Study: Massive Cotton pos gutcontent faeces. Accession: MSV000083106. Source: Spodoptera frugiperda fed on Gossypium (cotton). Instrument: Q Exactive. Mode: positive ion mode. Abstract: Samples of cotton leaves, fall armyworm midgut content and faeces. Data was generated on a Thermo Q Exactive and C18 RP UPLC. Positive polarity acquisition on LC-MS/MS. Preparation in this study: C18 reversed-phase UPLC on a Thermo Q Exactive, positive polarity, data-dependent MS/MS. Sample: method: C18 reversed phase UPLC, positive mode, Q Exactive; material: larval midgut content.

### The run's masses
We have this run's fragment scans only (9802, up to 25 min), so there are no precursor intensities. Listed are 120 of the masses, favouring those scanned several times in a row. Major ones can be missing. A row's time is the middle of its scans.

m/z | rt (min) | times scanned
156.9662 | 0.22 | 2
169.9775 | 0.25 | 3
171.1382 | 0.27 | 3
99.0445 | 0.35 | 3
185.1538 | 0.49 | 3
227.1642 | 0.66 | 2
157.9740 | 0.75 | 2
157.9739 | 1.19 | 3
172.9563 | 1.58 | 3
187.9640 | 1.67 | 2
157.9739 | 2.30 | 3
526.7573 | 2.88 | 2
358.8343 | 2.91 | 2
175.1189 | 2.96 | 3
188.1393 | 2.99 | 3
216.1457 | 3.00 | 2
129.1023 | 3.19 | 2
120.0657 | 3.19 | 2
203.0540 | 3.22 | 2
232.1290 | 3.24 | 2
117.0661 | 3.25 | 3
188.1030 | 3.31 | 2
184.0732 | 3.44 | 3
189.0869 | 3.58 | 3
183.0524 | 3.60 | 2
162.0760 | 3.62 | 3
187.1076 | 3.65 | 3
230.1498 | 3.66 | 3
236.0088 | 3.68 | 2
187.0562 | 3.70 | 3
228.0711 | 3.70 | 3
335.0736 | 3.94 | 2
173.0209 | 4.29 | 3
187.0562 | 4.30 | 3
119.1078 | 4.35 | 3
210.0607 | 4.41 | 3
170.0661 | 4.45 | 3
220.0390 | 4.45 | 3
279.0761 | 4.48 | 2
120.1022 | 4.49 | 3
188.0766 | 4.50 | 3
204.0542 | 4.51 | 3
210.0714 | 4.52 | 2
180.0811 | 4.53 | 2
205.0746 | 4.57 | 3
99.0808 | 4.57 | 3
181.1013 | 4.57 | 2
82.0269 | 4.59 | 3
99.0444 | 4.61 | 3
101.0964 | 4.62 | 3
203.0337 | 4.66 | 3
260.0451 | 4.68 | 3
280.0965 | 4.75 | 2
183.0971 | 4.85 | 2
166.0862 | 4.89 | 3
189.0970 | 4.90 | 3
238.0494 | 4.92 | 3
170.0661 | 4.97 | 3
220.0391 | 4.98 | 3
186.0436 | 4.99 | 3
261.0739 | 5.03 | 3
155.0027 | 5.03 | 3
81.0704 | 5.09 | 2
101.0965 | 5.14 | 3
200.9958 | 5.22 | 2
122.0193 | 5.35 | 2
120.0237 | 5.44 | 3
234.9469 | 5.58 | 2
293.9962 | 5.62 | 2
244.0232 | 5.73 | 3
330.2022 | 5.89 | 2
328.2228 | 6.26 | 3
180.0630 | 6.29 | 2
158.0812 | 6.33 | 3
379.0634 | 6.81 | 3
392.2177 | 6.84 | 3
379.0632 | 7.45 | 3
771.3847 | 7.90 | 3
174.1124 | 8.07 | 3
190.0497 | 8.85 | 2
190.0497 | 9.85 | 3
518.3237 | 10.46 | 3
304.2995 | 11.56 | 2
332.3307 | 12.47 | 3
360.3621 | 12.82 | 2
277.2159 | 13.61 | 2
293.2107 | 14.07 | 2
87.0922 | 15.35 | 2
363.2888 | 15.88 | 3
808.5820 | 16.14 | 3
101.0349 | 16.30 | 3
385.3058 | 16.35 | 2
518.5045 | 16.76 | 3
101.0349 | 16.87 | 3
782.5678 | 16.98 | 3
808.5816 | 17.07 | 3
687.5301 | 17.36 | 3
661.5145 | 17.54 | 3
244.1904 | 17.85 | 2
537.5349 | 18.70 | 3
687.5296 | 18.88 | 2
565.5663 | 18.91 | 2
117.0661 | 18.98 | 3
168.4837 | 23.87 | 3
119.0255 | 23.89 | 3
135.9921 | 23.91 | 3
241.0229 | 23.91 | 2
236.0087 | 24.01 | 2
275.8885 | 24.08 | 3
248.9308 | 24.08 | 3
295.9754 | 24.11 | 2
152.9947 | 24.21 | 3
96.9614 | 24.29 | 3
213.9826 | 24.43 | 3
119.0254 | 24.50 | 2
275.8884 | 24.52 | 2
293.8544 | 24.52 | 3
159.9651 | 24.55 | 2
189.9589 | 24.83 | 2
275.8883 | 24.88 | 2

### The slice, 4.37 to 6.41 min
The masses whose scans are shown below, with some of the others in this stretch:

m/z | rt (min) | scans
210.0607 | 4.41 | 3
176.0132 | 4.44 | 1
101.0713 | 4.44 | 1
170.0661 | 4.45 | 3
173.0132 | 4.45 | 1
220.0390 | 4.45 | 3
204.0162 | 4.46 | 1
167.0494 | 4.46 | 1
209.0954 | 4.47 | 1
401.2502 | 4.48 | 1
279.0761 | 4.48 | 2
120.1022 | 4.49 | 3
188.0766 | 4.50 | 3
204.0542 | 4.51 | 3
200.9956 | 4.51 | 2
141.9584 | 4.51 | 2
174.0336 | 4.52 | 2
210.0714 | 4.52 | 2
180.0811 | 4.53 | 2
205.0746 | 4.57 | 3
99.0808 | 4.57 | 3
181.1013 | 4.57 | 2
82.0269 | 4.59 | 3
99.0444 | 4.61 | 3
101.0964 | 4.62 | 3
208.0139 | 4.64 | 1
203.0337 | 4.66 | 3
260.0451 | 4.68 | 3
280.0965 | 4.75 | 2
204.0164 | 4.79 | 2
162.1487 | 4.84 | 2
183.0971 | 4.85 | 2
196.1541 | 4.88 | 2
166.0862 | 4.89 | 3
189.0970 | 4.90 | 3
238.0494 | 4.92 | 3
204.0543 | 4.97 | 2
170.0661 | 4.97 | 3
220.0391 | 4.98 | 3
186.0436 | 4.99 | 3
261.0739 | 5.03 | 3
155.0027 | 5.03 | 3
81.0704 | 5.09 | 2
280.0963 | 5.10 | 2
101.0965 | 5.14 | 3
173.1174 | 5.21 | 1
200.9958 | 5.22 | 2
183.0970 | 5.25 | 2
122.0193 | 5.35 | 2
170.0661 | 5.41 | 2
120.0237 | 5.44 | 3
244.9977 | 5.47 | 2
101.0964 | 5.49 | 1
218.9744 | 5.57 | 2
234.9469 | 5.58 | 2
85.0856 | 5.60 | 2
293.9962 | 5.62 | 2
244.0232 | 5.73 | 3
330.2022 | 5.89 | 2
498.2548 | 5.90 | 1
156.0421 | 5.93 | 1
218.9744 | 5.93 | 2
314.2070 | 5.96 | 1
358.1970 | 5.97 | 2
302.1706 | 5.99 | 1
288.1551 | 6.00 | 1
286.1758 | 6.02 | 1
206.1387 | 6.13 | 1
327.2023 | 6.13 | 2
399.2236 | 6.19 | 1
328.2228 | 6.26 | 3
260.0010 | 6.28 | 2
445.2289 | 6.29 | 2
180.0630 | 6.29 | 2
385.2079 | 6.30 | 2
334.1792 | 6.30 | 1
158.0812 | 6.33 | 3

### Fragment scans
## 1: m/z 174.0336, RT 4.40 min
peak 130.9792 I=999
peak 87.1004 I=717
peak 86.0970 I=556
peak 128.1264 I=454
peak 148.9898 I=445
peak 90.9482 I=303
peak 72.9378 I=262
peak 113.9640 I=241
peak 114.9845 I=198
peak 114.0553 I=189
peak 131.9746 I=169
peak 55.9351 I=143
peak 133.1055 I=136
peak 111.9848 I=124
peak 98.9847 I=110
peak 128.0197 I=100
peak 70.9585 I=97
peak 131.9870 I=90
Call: Reads as iron adduct ion (FeC6H14O2+).

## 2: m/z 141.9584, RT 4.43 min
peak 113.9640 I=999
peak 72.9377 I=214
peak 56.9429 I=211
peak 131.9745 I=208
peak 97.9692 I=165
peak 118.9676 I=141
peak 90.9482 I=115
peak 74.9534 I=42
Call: Reads as inorganic or metal-containing ion.

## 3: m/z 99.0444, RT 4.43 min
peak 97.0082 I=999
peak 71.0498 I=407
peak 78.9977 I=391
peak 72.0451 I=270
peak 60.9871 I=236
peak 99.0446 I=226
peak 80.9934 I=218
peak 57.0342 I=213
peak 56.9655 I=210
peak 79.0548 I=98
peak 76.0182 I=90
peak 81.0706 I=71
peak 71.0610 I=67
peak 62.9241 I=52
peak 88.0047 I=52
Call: Mass differences fit CO to 71.0498, C2H2O to 57.0342. Small ions: 71.0498 C4H7O+.

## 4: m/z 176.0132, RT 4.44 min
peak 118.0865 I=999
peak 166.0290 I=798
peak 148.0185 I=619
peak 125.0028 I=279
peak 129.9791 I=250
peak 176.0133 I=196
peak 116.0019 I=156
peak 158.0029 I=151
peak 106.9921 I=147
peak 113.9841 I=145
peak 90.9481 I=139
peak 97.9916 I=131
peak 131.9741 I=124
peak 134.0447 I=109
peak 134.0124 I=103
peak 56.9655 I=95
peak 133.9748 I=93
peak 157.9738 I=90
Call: Mass differences fit H2O to 158.0029, CO to 148.0185.

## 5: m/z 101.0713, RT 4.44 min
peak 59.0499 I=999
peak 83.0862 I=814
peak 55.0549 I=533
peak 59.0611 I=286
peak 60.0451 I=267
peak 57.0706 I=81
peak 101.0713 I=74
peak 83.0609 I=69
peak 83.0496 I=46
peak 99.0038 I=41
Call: Best ion formula, uncertain: C4H9N2O+.
Peak assignments:
59.0499 C3H7O+ loss of CH2N2
59.0611 C2H7N2+ loss of C2H2O
60.0451 C2H6NO+ loss of C2H3N
83.0609 C4H7N2+ loss of H2O
101.0713 C4H9N2O+ (precursor)

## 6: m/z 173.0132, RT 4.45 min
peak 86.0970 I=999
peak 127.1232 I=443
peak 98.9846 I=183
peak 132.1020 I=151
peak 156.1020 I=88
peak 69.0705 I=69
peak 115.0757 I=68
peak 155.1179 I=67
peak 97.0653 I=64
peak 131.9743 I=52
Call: Reads as inorganic or metal-containing ion. A better scan would help confirm this.

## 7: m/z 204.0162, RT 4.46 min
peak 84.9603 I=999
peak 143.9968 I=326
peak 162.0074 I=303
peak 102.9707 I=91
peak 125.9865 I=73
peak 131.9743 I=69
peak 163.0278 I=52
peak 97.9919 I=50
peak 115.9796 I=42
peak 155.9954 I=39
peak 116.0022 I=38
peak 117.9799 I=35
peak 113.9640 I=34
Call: Reads as inorganic or metal-containing ion.

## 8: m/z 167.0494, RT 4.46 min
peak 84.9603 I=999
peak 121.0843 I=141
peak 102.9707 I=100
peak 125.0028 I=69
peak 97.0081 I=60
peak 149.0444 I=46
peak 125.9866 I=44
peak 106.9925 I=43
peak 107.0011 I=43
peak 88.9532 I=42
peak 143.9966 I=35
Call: Reads as calcium adduct ion (CaC6H11N2O+).

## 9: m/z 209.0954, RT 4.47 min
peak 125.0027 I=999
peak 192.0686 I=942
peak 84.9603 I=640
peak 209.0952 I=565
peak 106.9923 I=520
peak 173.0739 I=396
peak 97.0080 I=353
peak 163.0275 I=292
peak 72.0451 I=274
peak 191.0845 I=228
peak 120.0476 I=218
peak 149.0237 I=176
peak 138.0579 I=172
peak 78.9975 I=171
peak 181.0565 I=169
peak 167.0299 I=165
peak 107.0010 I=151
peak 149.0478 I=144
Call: Mass differences fit NH3 to 192.0686, H2O to 191.0845, 2 H2O to 173.0739. Small ions: 72.0451 C3H6NO+.

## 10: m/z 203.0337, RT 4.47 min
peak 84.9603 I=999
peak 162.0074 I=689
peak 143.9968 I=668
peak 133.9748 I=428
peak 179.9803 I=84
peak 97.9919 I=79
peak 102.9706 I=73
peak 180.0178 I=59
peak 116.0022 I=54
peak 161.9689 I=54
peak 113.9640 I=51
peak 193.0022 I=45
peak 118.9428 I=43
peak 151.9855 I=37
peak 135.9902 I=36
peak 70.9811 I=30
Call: Reads as inorganic or metal-containing ion.

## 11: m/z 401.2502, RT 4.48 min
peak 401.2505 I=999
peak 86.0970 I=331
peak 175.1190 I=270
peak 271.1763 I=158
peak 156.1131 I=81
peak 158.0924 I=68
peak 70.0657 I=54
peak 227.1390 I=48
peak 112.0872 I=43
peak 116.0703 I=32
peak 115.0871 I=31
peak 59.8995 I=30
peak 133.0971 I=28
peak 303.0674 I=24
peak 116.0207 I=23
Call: Best ion formula, uncertain: C17H33N6O5+.
Peak assignments:
70.0657 C4H8N+
86.0970 C5H12N+
112.0872 C5H10N3+
115.0871 C5H11N2O+
116.0703 C5H10NO2+
133.0971 C5H13N2O2+
156.1131 C7H14N3O+
158.0924 C6H12N3O2+
175.1190 C6H15N4O2+
227.1390 C11H19N2O3+ loss of C6H14N4O2
271.1763 C12H23N4O3+ loss of C5H10N2O2
401.2505 C17H33N6O5+ (precursor)

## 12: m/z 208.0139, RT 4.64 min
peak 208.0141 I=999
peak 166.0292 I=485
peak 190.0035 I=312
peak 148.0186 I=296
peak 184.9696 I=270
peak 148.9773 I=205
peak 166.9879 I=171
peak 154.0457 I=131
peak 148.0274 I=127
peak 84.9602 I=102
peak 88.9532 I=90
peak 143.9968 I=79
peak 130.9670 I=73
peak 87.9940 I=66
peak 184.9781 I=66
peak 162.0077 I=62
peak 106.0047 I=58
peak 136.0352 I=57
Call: Reads as iron adduct ion (FeC4H12N2O4+).

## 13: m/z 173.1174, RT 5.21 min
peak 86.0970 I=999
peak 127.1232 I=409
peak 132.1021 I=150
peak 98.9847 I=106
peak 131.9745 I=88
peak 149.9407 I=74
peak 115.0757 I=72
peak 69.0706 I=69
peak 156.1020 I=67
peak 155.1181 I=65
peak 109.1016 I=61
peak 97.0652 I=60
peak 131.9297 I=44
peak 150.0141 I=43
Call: Small ions: 132.1021 C6H14NO2+, 127.1232 C7H15N2+, 115.0757 C6H11O2+, 109.1016 C8H13+, 97.0652 C6H9O+, 69.0706 C5H9+.

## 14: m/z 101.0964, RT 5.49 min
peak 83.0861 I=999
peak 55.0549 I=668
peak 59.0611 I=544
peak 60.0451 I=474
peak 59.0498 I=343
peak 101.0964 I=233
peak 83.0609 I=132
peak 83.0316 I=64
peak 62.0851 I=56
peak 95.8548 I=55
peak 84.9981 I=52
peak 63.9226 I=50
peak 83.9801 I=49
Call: Composition C6H13O+; not identified further. Another ion of the same compound would help confirm this.
Peak assignments:
55.0549 C4H7+ loss of C2H6O
59.0498 C3H7O+ loss of C3H6
83.0861 C6H11+ loss of H2O
101.0964 C6H13O+ (precursor)

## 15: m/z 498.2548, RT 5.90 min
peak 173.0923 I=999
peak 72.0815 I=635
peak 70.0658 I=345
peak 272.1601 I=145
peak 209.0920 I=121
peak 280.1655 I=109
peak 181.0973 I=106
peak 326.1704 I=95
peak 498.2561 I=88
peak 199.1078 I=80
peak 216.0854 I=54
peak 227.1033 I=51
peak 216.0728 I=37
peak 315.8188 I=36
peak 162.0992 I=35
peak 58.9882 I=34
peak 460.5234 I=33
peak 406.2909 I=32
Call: Small ions: 173.0923 C7H13N2O3+, 72.0815 C4H10N+, 70.0658 C4H8N+.

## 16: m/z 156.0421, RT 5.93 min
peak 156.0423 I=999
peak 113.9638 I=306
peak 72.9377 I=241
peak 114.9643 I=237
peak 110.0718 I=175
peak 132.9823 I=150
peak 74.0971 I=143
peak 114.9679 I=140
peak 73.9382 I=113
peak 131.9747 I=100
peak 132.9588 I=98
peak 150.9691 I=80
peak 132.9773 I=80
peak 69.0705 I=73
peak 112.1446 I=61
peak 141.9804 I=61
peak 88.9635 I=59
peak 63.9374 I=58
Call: Reads as inorganic or metal-containing ion.

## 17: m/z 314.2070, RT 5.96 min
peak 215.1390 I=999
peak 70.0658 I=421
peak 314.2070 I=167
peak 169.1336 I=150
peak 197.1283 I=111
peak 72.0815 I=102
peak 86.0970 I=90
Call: C15H28N3O4+; most likely C15H27N3O4 as [M+H]+. No structure assigned.
Chance of each structure for C15H27N3O4 [M+H]+:
Val-Pro-Val, CC(C)C(N)C(=O)N1CCCC1C(=O)NC(C(=O)O)C(C)C (0.22)
Pro-Val-Val, CC(C)C(NC(=O)C(NC(=O)C1CCCN1)C(C)C)C(=O)O (0.08)
Val-Val-Pro, CC(C)C(N)C(=O)NC(C(=O)N1CCCC1C(=O)O)C(C)C (0.06)
none of these (0.64)
Peak assignments:
70.0658 C4H8N+
72.0815 C4H10N+
86.0970 C5H12N+
169.1336 C9H17N2O+ loss of C6H11NO3
197.1283 C10H17N2O2+ loss of C5H11NO2
215.1390 C10H19N2O3+ loss of C5H9NO
314.2070 C15H28N3O4+ (precursor)

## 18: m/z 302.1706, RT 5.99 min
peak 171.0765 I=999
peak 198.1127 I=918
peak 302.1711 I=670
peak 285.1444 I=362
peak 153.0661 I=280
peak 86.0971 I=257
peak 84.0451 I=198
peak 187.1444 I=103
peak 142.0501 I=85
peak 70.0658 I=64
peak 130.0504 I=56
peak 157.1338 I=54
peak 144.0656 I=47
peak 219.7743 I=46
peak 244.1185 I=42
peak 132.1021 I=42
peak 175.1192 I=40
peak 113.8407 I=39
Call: C13H24N3O5+; most likely C13H23N3O5 as [M+H]+. No structure assigned.
Peak assignments:
70.0658 C4H8N+
84.0451 C4H6NO+
86.0971 C5H12N+
130.0504 C5H8NO3+ loss of C8H16N2O2
132.1021 C6H14NO2+ loss of C7H10N2O3
142.0501 C6H8NO3+ loss of C7H16N2O2
144.0656 C6H10NO3+ loss of C7H14N2O2
153.0661 C7H9N2O2+ loss of C6H15NO3
157.1338 C8H17N2O+ loss of C5H7NO4
171.0765 C7H11N2O3+ loss of C6H13NO2
187.1444 C9H19N2O2+ loss of C4H5NO3
198.1127 C10H16NO3+ loss of C3H8N2O2
244.1185 C11H18NO5+ loss of C2H6N2
285.1444 C13H21N2O5+ loss of NH3
302.1711 C13H24N3O5+ (precursor)

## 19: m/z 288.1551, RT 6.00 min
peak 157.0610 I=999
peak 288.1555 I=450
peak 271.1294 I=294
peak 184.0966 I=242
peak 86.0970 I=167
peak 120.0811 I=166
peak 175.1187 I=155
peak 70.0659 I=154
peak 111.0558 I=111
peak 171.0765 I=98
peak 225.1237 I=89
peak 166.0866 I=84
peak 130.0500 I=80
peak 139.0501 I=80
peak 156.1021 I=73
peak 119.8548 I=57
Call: C12H22N3O5+; most likely C12H21N3O5 as [M+H]+. No structure assigned.
Peak assignments:
70.0659 C4H8N+
86.0970 C5H12N+
111.0558 C5H7N2O+ loss of C7H15NO4
120.0811 C8H10N+ loss of C4H12N2O5
130.0500 C5H8NO3+ loss of C7H14N2O2
139.0501 C6H7N2O2+ loss of C6H15NO3
156.1021 C8H14NO2+ loss of C4H8N2O3
157.0610 C6H9N2O3+ loss of C6H13NO2
166.0866 C9H12NO2+ loss of C3H10N2O3
171.0765 C7H11N2O3+ loss of C5H11NO2
184.0966 C9H14NO3+ loss of C3H8N2O2
225.1237 C11H17N2O3+ loss of CH5NO2
271.1294 C12H19N2O5+ loss of NH3
288.1555 C12H22N3O5+ (precursor)

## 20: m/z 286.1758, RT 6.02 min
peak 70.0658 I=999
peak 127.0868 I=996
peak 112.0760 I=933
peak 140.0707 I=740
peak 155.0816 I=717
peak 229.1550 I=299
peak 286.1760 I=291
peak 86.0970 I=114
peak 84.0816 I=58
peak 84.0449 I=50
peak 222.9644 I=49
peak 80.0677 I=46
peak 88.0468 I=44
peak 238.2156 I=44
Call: C13H24N3O4+; most likely C13H23N3O4 as [M+H]+. No structure assigned.
Peak assignments:
70.0658 C4H8N+
84.0449 C4H6NO+
84.0816 C5H10N+
86.0970 C5H12N+
112.0760 C6H10NO+ loss of C7H14N2O3
127.0868 C6H11N2O+ loss of C7H13NO3
140.0707 C7H10NO2+ loss of C6H14N2O2
155.0816 C7H11N2O2+ loss of C6H13NO2
229.1550 C11H21N2O3+ loss of C2H3NO
286.1760 C13H24N3O4+ (precursor)

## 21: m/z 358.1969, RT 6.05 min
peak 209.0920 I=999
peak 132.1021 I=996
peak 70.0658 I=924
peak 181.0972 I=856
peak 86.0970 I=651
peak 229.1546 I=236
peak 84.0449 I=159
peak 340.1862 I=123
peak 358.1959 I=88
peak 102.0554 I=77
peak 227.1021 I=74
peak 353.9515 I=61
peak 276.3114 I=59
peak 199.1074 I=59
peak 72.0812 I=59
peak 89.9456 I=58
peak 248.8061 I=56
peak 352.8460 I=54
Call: C16H28N3O6+; most likely C16H27N3O6 as [M+H]+. No structure assigned.
Chance of each structure for C16H27N3O6 [M+H]+:
Glu-Pro-Ile, CCC(C)C(NC(=O)C1CCCN1C(=O)C(N)CCC(=O)O)C(=O)O (0.15)
Glu-Pro-Leu, CC(C)CC(NC(=O)C1CCCN1C(=O)C(N)CCC(=O)O)C(=O)O (0.08)
Glu-Ile-Pro, CCC(C)C(NC(=O)C(N)CCC(=O)O)C(=O)N1CCCC1C(=O)O (0.06)
none of these (0.71)
Peak assignments:
70.0658 C4H8N+
72.0812 C4H10N+
84.0449 C4H6NO+
86.0970 C5H12N+
102.0554 C4H8NO2+
132.1021 C6H14NO2+
181.0972 C9H13N2O2+ loss of C7H15NO4
199.1074 C9H15N2O3+ loss of C7H13NO3
209.0920 C10H13N2O3+ loss of C6H15NO3
229.1546 C11H21N2O3+ loss of C5H7NO3
358.1959 C16H28N3O6+ (precursor)

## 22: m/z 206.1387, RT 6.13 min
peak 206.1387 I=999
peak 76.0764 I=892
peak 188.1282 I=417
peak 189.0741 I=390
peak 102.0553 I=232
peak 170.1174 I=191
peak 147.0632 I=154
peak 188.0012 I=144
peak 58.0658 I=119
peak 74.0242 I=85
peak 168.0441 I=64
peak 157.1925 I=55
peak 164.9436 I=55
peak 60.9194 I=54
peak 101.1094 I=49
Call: [M+H]+ of C9H19NO4; best candidate, uncertain: Dexpanthenol, CC(C)(CO)C(O)C(=O)NCCCO.
Chance of each structure for C9H19NO4 [M+H]+:
Dexpanthenol, CC(C)(CO)C(O)C(=O)NCCCO (0.56)
none of these (0.44)
Peak assignments:
58.0658 C3H8N+ loss of C6H12O4
74.0242 C2H4NO2+ loss of C7H16O2
76.0764 C3H10NO+ loss of C6H10O3
102.0553 C4H8NO2+ loss of C5H12O2
170.1174 C9H16NO2+ loss of 2 H2O
188.1282 C9H18NO3+ loss of H2O
206.1387 C9H20NO4+ (precursor)

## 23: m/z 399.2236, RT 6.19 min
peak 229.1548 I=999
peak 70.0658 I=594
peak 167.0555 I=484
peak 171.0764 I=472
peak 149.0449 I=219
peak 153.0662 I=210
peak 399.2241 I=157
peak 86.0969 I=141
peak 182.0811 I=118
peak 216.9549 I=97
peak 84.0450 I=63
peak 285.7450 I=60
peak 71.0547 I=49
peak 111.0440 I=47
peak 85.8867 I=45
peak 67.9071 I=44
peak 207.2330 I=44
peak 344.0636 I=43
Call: Best ion formula, uncertain: C18H31N4O6+.
Peak assignments:
70.0658 C4H8N+
84.0450 C4H6NO+
86.0969 C5H12N+
111.0440 C6H7O2+
149.0449 C5H9O5+
153.0662 C7H9N2O2+
167.0555 C5H11O6+
171.0764 C7H11N2O3+
182.0811 C9H12NO3+
229.1548 C11H21N2O3+ loss of C7H10N2O3
399.2241 C18H31N4O6+ (precursor)

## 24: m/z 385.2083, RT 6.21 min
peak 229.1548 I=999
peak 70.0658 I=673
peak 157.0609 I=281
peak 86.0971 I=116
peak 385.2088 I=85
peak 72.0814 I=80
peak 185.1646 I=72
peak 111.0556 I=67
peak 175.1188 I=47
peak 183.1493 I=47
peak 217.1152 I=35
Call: C17H29N4O6+; most likely C17H28N4O6 as [M+H]+. No structure assigned.
Peak assignments:
70.0658 C4H8N+
72.0814 C4H10N+
86.0971 C5H12N+
111.0556 C5H7N2O+
157.0609 C6H9N2O3+
175.1188 C6H15N4O2+
183.1493 C10H19N2O+
185.1646 C10H21N2O+
229.1548 C11H21N2O3+ loss of C6H8N2O3
385.2088 C17H29N4O6+ (precursor)

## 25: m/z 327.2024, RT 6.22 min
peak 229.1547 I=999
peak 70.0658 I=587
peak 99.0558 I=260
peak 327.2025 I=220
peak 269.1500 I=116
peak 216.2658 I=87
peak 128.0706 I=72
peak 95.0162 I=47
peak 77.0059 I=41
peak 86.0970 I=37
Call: Best ion formula, uncertain: C15H27N4O4+. Another ion of the same compound would help confirm this.
Peak assignments:
70.0658 C4H8N+
99.0558 C4H7N2O+
128.0706 C6H10NO2+ loss of C9H17N3O2
229.1547 C11H21N2O3+ loss of C4H6N2O
269.1500 C13H21N2O4+ loss of C2H6N2
327.2025 C15H27N4O4+ (precursor)

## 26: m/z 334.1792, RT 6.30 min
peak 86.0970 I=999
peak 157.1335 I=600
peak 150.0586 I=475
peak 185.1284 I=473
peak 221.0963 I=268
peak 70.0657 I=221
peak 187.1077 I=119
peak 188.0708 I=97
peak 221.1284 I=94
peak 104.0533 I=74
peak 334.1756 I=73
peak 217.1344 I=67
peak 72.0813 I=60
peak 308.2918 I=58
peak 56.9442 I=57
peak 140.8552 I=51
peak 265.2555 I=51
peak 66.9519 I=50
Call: C14H28N3O4S+; most likely C14H27N3O4S as [M+H]+. No structure assigned.
Chance of each structure for C14H27N3O4S [M+H]+:
Ile-Ala-Met, CCC(C)C(N)C(=O)NC(C)C(=O)NC(CCSC)C(=O)O (0.50)
none of these (0.50)
Peak assignments:
70.0657 C4H8N+
72.0813 C4H10N+
86.0970 C5H12N+
104.0533 C4H10NS+
150.0586 C5H12NO2S+ loss of C9H16N2O2
157.1335 C8H17N2O+ loss of C6H11NO3S
185.1284 C9H17N2O2+ loss of C5H11NO2S
187.1077 C8H15N2O3+ loss of C6H13NOS
217.1344 C13H17N2O+
221.0963 C8H17N2O3S+ loss of C6H11NO
221.1284 C12H17N2O2+

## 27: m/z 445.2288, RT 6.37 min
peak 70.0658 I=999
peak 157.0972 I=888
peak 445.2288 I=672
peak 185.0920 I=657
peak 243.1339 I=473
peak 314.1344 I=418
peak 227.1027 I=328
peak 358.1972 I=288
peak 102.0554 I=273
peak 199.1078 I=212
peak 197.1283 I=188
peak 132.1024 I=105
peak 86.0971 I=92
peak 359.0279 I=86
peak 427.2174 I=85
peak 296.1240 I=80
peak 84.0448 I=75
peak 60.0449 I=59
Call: C19H33N4O8+; most likely C19H32N4O8 as [M+H]+. No structure assigned.
Peak assignments:
60.0449 C2H6NO+
70.0658 C4H8N+
84.0448 C4H6NO+
86.0971 C5H12N+
102.0554 C4H8NO2+
132.1024 C6H14NO2+
157.0972 C7H13N2O2+
185.0920 C8H13N2O3+
197.1283 C10H17N2O2+
199.1078 C9H15N2O3+
227.1027 C10H15N2O4+
243.1339 C11H19N2O4+
296.1240 C13H18N3O5+ loss of C6H15NO3
358.1972 C16H28N3O6+ loss of C3H5NO2
445.2288 C19H33N4O8+ (precursor)

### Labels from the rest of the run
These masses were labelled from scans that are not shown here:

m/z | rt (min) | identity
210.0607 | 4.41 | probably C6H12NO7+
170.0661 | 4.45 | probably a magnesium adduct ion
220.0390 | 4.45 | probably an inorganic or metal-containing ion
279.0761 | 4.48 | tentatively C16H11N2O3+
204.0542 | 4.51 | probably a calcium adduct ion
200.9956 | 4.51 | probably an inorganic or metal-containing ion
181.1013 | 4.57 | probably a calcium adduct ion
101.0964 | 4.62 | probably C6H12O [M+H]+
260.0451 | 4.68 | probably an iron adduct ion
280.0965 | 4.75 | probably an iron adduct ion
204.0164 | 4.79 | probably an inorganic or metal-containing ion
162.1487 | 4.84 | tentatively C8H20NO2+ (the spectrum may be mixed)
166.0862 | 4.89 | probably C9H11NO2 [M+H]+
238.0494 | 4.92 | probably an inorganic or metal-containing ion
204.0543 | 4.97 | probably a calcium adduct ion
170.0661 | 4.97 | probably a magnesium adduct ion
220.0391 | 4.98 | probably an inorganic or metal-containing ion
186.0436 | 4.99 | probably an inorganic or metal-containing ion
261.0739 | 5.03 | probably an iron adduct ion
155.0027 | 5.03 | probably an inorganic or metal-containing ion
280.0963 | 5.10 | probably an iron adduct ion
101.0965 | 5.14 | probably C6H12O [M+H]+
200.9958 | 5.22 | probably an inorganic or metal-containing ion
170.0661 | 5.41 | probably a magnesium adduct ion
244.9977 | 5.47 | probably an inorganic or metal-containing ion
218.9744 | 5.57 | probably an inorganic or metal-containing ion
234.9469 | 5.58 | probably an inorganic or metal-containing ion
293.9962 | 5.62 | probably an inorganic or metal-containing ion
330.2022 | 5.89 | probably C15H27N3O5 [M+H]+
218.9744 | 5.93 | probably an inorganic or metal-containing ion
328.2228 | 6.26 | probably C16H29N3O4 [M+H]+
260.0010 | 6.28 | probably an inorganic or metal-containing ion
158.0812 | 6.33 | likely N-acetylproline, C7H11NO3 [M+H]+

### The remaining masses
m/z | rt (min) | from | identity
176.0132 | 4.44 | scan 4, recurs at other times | unknown (perhaps background, or a peak's tail)
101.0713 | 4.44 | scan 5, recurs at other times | tentatively C4H9N2O+ (perhaps background, or a peak's tail)
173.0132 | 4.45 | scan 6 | probably an inorganic or metal-containing ion
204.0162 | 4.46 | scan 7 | probably an inorganic or metal-containing ion
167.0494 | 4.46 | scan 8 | probably a calcium adduct ion
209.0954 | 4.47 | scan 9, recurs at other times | unknown (perhaps background, or a peak's tail)
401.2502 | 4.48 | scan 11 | tentatively C17H33N6O5+
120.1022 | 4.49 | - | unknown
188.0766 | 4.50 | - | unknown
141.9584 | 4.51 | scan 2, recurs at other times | probably an inorganic or metal-containing ion (perhaps background, or a peak's tail)
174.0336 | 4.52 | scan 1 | probably an iron adduct ion
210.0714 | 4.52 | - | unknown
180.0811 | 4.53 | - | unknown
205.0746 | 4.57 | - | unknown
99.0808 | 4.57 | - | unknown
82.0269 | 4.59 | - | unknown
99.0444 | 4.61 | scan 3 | unknown
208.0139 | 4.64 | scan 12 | probably an iron adduct ion
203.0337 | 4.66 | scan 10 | probably an inorganic or metal-containing ion
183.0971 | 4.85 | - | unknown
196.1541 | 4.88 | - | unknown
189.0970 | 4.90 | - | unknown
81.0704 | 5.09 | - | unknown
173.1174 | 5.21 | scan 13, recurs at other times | unknown (perhaps background, or a peak's tail)
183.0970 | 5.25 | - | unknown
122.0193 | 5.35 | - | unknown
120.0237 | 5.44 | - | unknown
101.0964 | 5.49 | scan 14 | probably C6H13O+
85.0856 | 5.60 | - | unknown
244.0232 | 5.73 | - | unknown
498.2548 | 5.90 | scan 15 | unknown
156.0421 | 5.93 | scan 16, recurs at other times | probably an inorganic or metal-containing ion (perhaps background, or a peak's tail)
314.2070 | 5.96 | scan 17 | probably C15H27N3O4 [M+H]+
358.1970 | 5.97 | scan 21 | probably C16H27N3O6 [M+H]+
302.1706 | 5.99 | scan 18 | probably C13H23N3O5 [M+H]+
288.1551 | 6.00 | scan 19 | probably C12H21N3O5 [M+H]+
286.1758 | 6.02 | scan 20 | probably C13H23N3O4 [M+H]+
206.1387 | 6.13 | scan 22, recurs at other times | tentatively Dexpanthenol, C9H19NO4 [M+H]+ (perhaps background, or a peak's tail)
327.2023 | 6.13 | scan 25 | tentatively C15H27N4O4+
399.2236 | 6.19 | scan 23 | tentatively C18H31N4O6+
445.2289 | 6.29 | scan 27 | probably C19H32N4O8 [M+H]+
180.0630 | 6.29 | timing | probably [M+Na]+ of the molecule that gives 158.0812 (likely N-acetylproline)
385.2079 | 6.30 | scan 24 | probably C17H28N4O6 [M+H]+
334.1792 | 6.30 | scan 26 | probably C14H27N3O4S [M+H]+

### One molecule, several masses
- At 6.33 min, 2 masses probably come from one molecule, likely N-acetylproline (C7H11NO3): 158.0812 [M+H]+ and 180.0630 [M+Na]+.